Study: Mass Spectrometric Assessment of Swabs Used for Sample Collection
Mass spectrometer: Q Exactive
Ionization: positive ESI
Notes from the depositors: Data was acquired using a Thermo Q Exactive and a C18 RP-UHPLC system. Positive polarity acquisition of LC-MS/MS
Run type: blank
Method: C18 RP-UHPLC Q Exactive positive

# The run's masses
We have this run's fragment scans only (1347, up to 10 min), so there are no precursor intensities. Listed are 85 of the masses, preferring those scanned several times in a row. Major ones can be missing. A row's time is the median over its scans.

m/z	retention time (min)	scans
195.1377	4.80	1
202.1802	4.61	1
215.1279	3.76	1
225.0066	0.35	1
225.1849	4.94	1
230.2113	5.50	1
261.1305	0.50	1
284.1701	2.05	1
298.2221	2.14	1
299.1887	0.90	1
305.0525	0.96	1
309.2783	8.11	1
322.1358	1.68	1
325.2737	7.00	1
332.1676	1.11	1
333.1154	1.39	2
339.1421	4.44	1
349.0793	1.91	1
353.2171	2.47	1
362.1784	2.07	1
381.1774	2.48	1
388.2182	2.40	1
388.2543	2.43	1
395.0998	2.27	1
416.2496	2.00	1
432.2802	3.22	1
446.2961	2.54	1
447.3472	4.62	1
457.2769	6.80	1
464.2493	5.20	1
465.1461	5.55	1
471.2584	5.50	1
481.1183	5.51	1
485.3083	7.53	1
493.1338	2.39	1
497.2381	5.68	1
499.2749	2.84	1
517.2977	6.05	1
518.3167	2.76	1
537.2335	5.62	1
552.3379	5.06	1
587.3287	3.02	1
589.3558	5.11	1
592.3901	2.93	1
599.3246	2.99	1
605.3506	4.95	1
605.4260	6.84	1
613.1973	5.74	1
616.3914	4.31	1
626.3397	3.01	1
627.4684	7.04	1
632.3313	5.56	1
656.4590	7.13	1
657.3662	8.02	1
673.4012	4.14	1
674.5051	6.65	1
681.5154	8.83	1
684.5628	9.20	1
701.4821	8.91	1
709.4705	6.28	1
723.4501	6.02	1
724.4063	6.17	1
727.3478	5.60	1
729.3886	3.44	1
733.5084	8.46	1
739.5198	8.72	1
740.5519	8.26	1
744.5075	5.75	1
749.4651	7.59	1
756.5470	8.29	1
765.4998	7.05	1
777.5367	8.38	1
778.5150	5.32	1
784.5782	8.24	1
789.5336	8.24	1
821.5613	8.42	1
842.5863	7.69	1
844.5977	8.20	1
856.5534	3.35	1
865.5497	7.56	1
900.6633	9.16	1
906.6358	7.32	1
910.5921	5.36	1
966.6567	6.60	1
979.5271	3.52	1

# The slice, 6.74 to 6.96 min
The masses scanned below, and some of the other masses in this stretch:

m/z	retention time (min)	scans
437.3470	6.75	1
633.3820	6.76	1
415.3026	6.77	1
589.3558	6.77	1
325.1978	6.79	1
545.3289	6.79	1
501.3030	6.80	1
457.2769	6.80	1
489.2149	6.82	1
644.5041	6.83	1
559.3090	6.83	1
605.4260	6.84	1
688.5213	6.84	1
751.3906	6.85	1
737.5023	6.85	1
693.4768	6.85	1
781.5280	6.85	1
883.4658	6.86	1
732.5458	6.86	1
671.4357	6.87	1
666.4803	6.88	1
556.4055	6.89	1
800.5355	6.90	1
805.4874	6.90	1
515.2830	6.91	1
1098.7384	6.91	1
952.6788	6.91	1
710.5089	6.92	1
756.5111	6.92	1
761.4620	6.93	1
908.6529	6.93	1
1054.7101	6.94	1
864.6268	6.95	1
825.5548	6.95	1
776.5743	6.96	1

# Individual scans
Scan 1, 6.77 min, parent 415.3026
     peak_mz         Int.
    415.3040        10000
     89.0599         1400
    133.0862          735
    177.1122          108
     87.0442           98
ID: Ion C21H44NaO6+, likely [M+Na]+ of C21H44O6; structure open. This ion alone may not settle the call. Estimated probability 0.90.
Peaks:
87.0442 C4H7O2+
415.3040 C21H44NaO6+ (precursor)

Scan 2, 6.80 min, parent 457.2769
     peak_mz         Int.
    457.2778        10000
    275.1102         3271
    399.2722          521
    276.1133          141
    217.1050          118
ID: Tentatively CCCCCCCCCCCC(=O)OCCOCCOCCOCCOCC(=O)O or a related isomer (C22H42O8, [M+Na]+). Estimated probability 0.70.
Peaks:
275.1102 C10H20NaO7+ loss of C12H22O
399.2722 C20H40NaO6+ loss of C2H2O2
457.2778 C22H42NaO8+ (precursor)

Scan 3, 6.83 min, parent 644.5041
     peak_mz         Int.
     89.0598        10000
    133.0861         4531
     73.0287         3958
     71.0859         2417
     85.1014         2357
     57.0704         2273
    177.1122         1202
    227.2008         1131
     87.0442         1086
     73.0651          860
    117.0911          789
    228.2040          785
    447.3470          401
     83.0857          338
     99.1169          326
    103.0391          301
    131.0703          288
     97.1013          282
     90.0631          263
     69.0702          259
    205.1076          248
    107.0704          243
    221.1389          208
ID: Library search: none. No formula scored well. Low-mass fragments fit 117.0911 C6H13O2+, 89.0598 C4H9O2+, 87.0442 C4H7O2+, 85.1014 C6H13+, 73.0651 C4H9O+, 73.0287 C3H5O2+, 71.0859 C5H11+, 57.0704 C4H9+. Possible markers: 89.0598 (polyethylene glycol unit).

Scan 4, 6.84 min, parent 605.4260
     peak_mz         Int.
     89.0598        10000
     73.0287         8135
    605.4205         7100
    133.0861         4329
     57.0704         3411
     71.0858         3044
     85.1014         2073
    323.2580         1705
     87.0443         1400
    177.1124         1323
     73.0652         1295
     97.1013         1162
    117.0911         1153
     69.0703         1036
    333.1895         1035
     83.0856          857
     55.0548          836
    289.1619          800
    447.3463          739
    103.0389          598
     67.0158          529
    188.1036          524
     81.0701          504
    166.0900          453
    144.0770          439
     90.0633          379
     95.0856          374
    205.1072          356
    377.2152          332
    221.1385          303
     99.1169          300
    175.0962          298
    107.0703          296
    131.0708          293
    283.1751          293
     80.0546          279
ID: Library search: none. No formula scored well. Low-mass fragments fit 117.0911 C6H13O2+, 103.0389 C4H7O3+, 97.1013 C7H13+, 89.0598 C4H9O2+, 87.0443 C4H7O2+, 85.1014 C6H13+, 83.0856 C6H11+, 81.0701 C6H9+, 73.0652 C4H9O+, 73.0287 C3H5O2+, 71.0858 C5H11+, 69.0703 C5H9+, 57.0704 C4H9+, 55.0548 C4H7+. Possible markers: 89.0598 (polyethylene glycol unit).

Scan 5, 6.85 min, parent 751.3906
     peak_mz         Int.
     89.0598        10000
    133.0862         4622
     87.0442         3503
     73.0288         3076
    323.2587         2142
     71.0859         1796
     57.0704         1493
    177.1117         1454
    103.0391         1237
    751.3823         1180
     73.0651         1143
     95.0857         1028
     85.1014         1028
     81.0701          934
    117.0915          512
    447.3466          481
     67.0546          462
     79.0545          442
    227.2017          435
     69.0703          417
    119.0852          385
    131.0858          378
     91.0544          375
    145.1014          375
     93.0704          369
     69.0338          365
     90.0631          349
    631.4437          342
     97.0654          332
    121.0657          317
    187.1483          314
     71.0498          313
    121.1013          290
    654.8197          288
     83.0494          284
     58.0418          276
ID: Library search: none. Ranked ion formulas (unconfirmed): C39H59O14+, score 0.68. If right, neutral C39H58O14, [M+H]+. Under C39H59O14+: peaks explained: 447.3466 C28H47O4+, 323.2587 C20H35O3+, 227.2017 C14H27O2+, 117.0915 C6H13O2+, 103.0391 C4H7O3+, 95.0857 C7H11+, 89.0598 C4H9O2+, 87.0442 C4H7O2+, 85.1014 C6H13+, 81.0701 C6H9+, 79.0545 C6H7+, 73.0651 C4H9O+, 73.0288 C3H5O2+, 71.0859 C5H11+, 69.0703 C5H9+, 67.0546 C5H7+, 57.0704 C4H9+.

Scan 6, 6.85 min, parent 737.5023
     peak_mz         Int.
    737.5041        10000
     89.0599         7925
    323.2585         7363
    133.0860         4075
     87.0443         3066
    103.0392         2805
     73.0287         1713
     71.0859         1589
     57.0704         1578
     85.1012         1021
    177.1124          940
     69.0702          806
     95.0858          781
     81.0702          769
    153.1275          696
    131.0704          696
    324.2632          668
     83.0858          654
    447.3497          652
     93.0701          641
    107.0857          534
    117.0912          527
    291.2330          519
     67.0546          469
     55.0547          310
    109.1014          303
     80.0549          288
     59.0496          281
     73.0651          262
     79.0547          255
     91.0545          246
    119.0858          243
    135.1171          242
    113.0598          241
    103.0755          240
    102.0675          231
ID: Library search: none. Ranked ion formulas (unconfirmed): C36H74NaO13+, score 0.33. Low-mass fragments fit 153.1275 C10H17O+, 131.0704 C6H11O3+, 117.0912 C6H13O2+, 107.0857 C8H11+, 103.0392 C4H7O3+, 95.0858 C7H11+, 93.0701 C7H9+, 89.0599 C4H9O2+, 87.0443 C4H7O2+, 85.1012 C6H13+, 83.0858 C6H11+, 81.0702 C6H9+, 73.0287 C3H5O2+, 71.0859 C5H11+, 69.0702 C5H9+, 67.0546 C5H7+, 57.0704 C4H9+. Possible markers: 89.0599 (polyethylene glycol unit).

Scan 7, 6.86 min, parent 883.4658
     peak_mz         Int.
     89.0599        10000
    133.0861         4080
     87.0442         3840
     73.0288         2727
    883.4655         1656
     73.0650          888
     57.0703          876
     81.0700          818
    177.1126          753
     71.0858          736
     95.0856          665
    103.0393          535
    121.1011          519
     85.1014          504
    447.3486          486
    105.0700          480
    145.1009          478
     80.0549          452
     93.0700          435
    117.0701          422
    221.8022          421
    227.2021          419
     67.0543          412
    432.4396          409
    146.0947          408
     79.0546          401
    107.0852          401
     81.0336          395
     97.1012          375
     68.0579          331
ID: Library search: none. No formula scored well. Low-mass fragments fit 121.1011 C9H13+, 103.0393 C4H7O3+, 95.0856 C7H11+, 89.0599 C4H9O2+, 87.0442 C4H7O2+, 85.1014 C6H13+, 81.0700 C6H9+, 73.0650 C4H9O+, 73.0288 C3H5O2+, 71.0858 C5H11+, 57.0703 C4H9+. Possible markers: 89.0599 (polyethylene glycol unit).

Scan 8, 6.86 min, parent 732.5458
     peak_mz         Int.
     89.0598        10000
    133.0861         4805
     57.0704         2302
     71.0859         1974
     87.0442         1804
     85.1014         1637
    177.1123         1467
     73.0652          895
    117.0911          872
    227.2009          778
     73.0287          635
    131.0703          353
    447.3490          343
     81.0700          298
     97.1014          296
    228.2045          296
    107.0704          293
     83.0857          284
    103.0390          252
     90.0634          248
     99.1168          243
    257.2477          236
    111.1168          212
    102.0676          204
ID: Ion C36H78NO13+, likely [M+NH4]+ of C36H74O13; structure open. Estimated probability 0.90.
Peaks:
57.0704 C4H9+
71.0859 C5H11+
73.0287 C3H5O2+
73.0652 C4H9O+
85.1014 C6H13+
87.0442 C4H7O2+
89.0598 C4H9O2+
117.0911 C6H13O2+
227.2009 C14H27O2+
Ranked candidates for C36H74O13 [M+NH4]+:
CCCCCCCCCCCCOCCOCCOCCOCCOCCOCCOCCOCCOCCOCCOCCOCCO, p=0.46
something else, p=0.54

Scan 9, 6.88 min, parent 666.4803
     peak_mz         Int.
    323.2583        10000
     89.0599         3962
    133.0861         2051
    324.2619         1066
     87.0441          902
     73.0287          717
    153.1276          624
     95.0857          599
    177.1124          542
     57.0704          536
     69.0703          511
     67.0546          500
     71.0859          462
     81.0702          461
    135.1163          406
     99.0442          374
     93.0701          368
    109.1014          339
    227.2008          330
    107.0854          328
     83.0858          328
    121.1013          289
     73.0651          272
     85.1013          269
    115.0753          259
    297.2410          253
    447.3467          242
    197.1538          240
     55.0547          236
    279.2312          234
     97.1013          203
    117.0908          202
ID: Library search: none. No formula scored well. Low-mass fragments fit 153.1276 C10H17O+, 95.0857 C7H11+, 89.0599 C4H9O2+, 87.0441 C4H7O2+, 73.0287 C3H5O2+, 69.0703 C5H9+, 57.0704 C4H9+. Possible markers: 89.0599 (polyethylene glycol unit).

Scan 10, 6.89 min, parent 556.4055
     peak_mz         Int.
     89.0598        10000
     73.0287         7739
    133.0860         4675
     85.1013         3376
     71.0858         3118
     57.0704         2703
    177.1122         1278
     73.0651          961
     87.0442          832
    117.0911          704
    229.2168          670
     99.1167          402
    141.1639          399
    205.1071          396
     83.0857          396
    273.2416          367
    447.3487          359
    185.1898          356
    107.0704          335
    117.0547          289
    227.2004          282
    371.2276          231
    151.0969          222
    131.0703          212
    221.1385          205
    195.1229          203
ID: Ion C27H58NO10+, likely [M+NH4]+ of C27H54O10; structure open. Estimated probability 0.96.
Peaks:
57.0704 C4H9+
71.0858 C5H11+
73.0287 C3H5O2+
73.0651 C4H9O+
85.1013 C6H13+
87.0442 C4H7O2+
89.0598 C4H9O2+
99.1167 C7H15+
117.0911 C6H13O2+
229.2168 C14H29O2+

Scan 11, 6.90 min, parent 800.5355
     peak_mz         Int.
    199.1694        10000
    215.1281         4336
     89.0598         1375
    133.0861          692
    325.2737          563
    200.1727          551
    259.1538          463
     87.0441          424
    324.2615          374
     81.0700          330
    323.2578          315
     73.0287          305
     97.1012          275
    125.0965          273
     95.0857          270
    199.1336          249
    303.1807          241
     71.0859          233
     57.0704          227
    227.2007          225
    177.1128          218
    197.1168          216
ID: Ion C39H78NO15+, likely [M+NH4]+ of C39H74O15; structure open. Estimated probability 0.94.
Peaks:
87.0441 C4H7O2+
89.0598 C4H9O2+
199.1694 C12H23O2+
215.1281 C11H19O4+
259.1538 C13H23O5+
325.2737 C20H37O3+
Ranked candidates for C39H74O15 [M+NH4]+:
CCCCCCCCCC(=O)OCCOCCOCCOCCOCCOCCOCCOCCOCCOCCOC(=O)CCCCCCCC(=O)O (in silico), p=0.10
something else, p=0.90

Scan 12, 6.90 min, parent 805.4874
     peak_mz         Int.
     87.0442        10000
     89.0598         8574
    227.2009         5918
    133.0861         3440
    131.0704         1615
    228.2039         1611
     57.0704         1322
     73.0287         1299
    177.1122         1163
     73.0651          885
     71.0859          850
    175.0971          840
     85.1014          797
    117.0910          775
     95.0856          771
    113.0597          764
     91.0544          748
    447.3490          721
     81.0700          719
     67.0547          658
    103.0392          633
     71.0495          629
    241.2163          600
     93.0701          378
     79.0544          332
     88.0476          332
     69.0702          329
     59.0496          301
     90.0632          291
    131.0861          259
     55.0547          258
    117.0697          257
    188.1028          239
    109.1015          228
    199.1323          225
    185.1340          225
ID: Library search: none. No formula scored well. Low-mass fragments fit 131.0704 C6H11O3+, 117.0910 C6H13O2+, 113.0597 C6H9O2+, 103.0392 C4H7O3+, 95.0856 C7H11+, 91.0544 C7H7+, 89.0598 C4H9O2+, 87.0442 C4H7O2+, 85.1014 C6H13+, 81.0700 C6H9+, 73.0651 C4H9O+, 73.0287 C3H5O2+, 71.0859 C5H11+, 71.0495 C4H7O+, 67.0547 C5H7+, 57.0704 C4H9+. Possible markers: 89.0598 (polyethylene glycol unit).

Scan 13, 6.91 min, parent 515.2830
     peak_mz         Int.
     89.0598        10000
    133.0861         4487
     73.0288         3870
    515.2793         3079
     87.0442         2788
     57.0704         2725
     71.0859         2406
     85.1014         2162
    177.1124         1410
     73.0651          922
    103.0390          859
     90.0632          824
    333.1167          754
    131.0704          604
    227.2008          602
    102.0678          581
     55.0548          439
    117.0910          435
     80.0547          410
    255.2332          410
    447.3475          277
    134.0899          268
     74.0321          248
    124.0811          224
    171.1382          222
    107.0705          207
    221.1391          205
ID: Ion C24H44NaO10+, likely [M+Na]+ of C24H44O10; structure open. Estimated probability 0.93. Likely class: Carboxylic acids and derivatives.
Peaks:
55.0548 C4H7+
57.0704 C4H9+
71.0859 C5H11+
73.0288 C3H5O2+
73.0651 C4H9O+
85.1014 C6H13+
87.0442 C4H7O2+
89.0598 C4H9O2+
103.0390 C4H7O3+
117.0910 C6H13O2+
131.0704 C6H11O3+
227.2008 C14H27O2+
255.2332 C16H31O2+
333.1167 C12H22NaO9+ loss of C12H22O
515.2793 C24H44NaO10+ (precursor)

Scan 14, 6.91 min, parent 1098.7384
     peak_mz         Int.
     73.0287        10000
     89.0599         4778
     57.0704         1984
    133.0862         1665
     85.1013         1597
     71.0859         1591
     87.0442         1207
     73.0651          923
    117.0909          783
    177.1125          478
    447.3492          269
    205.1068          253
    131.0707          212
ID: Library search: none. No formula scored well. Low-mass fragments fit 89.0599 C4H9O2+, 87.0442 C4H7O2+, 85.1013 C6H13+, 73.0651 C4H9O+, 73.0287 C3H5O2+, 71.0859 C5H11+, 57.0704 C4H9+. Possible markers: 89.0599 (polyethylene glycol unit).

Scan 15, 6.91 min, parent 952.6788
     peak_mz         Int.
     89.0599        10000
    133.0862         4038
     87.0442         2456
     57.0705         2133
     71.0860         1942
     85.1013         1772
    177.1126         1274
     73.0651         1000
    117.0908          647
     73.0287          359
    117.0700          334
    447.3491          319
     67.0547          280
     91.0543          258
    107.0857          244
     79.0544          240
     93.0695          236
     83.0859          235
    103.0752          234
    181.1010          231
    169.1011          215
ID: Tentatively CCCCCCCCCCCCOCCOCCOCCOCCOCCOCCOCCOCCOCCOCCOCCOCCOCCOCCOCCOCCOCCO or a related isomer (C46H94O18, [M+NH4]+). Estimated probability 0.53.
Peaks:
57.0705 C4H9+
71.0860 C5H11+
73.0651 C4H9O+
85.1013 C6H13+
87.0442 C4H7O2+
89.0599 C4H9O2+
117.0908 C6H13O2+

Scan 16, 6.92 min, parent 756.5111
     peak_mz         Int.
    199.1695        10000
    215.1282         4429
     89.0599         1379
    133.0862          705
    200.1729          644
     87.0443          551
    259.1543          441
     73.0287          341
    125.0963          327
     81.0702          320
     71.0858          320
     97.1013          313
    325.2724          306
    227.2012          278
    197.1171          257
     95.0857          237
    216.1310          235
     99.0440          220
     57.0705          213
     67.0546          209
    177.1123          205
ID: Ion C37H74NO14+, likely [M+NH4]+ of C37H70O14; structure open. Estimated probability 0.97.
Peaks:
87.0443 C4H7O2+
89.0599 C4H9O2+
199.1695 C12H23O2+
215.1282 C11H19O4+
259.1543 C13H23O5+

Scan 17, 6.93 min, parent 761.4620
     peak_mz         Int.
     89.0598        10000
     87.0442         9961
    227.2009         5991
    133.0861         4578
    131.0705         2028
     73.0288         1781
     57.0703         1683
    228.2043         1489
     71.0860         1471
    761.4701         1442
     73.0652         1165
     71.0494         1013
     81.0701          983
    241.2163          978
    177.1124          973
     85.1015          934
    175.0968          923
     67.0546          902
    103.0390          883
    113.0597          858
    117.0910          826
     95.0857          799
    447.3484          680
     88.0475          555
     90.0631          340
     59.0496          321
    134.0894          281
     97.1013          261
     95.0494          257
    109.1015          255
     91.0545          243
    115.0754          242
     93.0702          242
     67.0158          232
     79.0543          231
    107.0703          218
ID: Ion C37H70NaO14+, likely [M+Na]+ of C37H70O14; structure open. This ion alone may not settle the call. Estimated probability 0.83.
Peaks:
57.0703 C4H9+
67.0546 C5H7+
71.0494 C4H7O+
71.0860 C5H11+
73.0288 C3H5O2+
73.0652 C4H9O+
81.0701 C6H9+
85.1015 C6H13+
87.0442 C4H7O2+
89.0598 C4H9O2+
95.0857 C7H11+
103.0390 C4H7O3+
113.0597 C6H9O2+
117.0910 C6H13O2+
131.0705 C6H11O3+
175.0968 C8H15O4+
227.2009 C14H27O2+
241.2163 C15H29O2+
761.4701 C37H70NaO14+ (precursor)

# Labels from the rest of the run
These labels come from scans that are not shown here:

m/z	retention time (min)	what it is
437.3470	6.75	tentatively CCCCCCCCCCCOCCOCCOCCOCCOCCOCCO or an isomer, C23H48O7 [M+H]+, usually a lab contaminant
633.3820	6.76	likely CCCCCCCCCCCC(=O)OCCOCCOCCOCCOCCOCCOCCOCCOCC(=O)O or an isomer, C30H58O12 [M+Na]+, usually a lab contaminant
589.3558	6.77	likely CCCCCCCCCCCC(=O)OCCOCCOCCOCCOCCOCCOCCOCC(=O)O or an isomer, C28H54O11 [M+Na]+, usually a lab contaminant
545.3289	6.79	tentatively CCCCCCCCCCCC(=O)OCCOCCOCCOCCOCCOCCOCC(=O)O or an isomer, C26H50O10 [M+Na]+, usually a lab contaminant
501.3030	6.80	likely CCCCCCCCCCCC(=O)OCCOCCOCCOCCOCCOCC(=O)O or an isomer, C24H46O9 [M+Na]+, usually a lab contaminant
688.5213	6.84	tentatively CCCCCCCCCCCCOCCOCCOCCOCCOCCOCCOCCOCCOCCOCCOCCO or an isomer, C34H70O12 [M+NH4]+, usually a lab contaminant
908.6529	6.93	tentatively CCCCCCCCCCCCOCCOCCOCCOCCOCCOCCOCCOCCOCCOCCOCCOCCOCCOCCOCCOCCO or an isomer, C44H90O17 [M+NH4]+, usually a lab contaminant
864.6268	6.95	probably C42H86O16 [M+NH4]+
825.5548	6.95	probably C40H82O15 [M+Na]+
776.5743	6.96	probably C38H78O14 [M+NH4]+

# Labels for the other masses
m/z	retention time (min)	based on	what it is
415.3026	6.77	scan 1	probably C21H44O6 [M+Na]+
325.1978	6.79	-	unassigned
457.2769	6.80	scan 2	tentatively CCCCCCCCCCCC(=O)OCCOCCOCCOCCOCC(=O)O or an isomer, C22H42O8 [M+Na]+, usually a lab contaminant
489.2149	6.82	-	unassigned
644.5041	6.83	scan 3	unassigned
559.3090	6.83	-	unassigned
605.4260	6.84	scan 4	unassigned
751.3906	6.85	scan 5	unassigned
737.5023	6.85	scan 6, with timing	probably [M+Na]+ of the molecule that gives 732.5458 (C36H74O13)
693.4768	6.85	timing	probably [M+Na]+ of the molecule that gives 688.5213 (C34H70O12), usually a lab contaminant
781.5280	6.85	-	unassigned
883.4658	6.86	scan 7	unassigned
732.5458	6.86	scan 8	probably C36H74O13 [M+NH4]+
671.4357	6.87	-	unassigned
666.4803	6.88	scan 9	unassigned
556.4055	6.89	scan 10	probably C27H54O10 [M+NH4]+
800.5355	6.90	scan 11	probably C39H74O15 [M+NH4]+
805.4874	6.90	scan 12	unassigned
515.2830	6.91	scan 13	probably C24H44O10 [M+Na]+
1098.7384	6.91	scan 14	unassigned
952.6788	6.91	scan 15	tentatively CCCCCCCCCCCCOCCOCCOCCOCCOCCOCCOCCOCCOCCOCCOCCOCCOCCOCCOCCOCCOCCO or an isomer, C46H94O18 [M+NH4]+, usually a lab contaminant
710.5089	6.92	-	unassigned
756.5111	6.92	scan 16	probably C37H70O14 [M+NH4]+
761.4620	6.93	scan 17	probably C37H70O14 [M+Na]+
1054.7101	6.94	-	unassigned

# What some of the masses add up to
- At 6.84 min, 2 masses probably come from one molecule, tentatively CCCCCCCCCCCCOCCOCCOCCOCCOCCOCCOCCOCCOCCOCCOCCO or an isomer (C34H70O12), usually a lab contaminant: 688.5213 [M+NH4]+ and 693.4768 [M+Na]+.
- At 6.86 min, 2 masses probably come from one molecule, C36H74O13: 732.5458 [M+NH4]+ and 737.5023 [M+Na]+.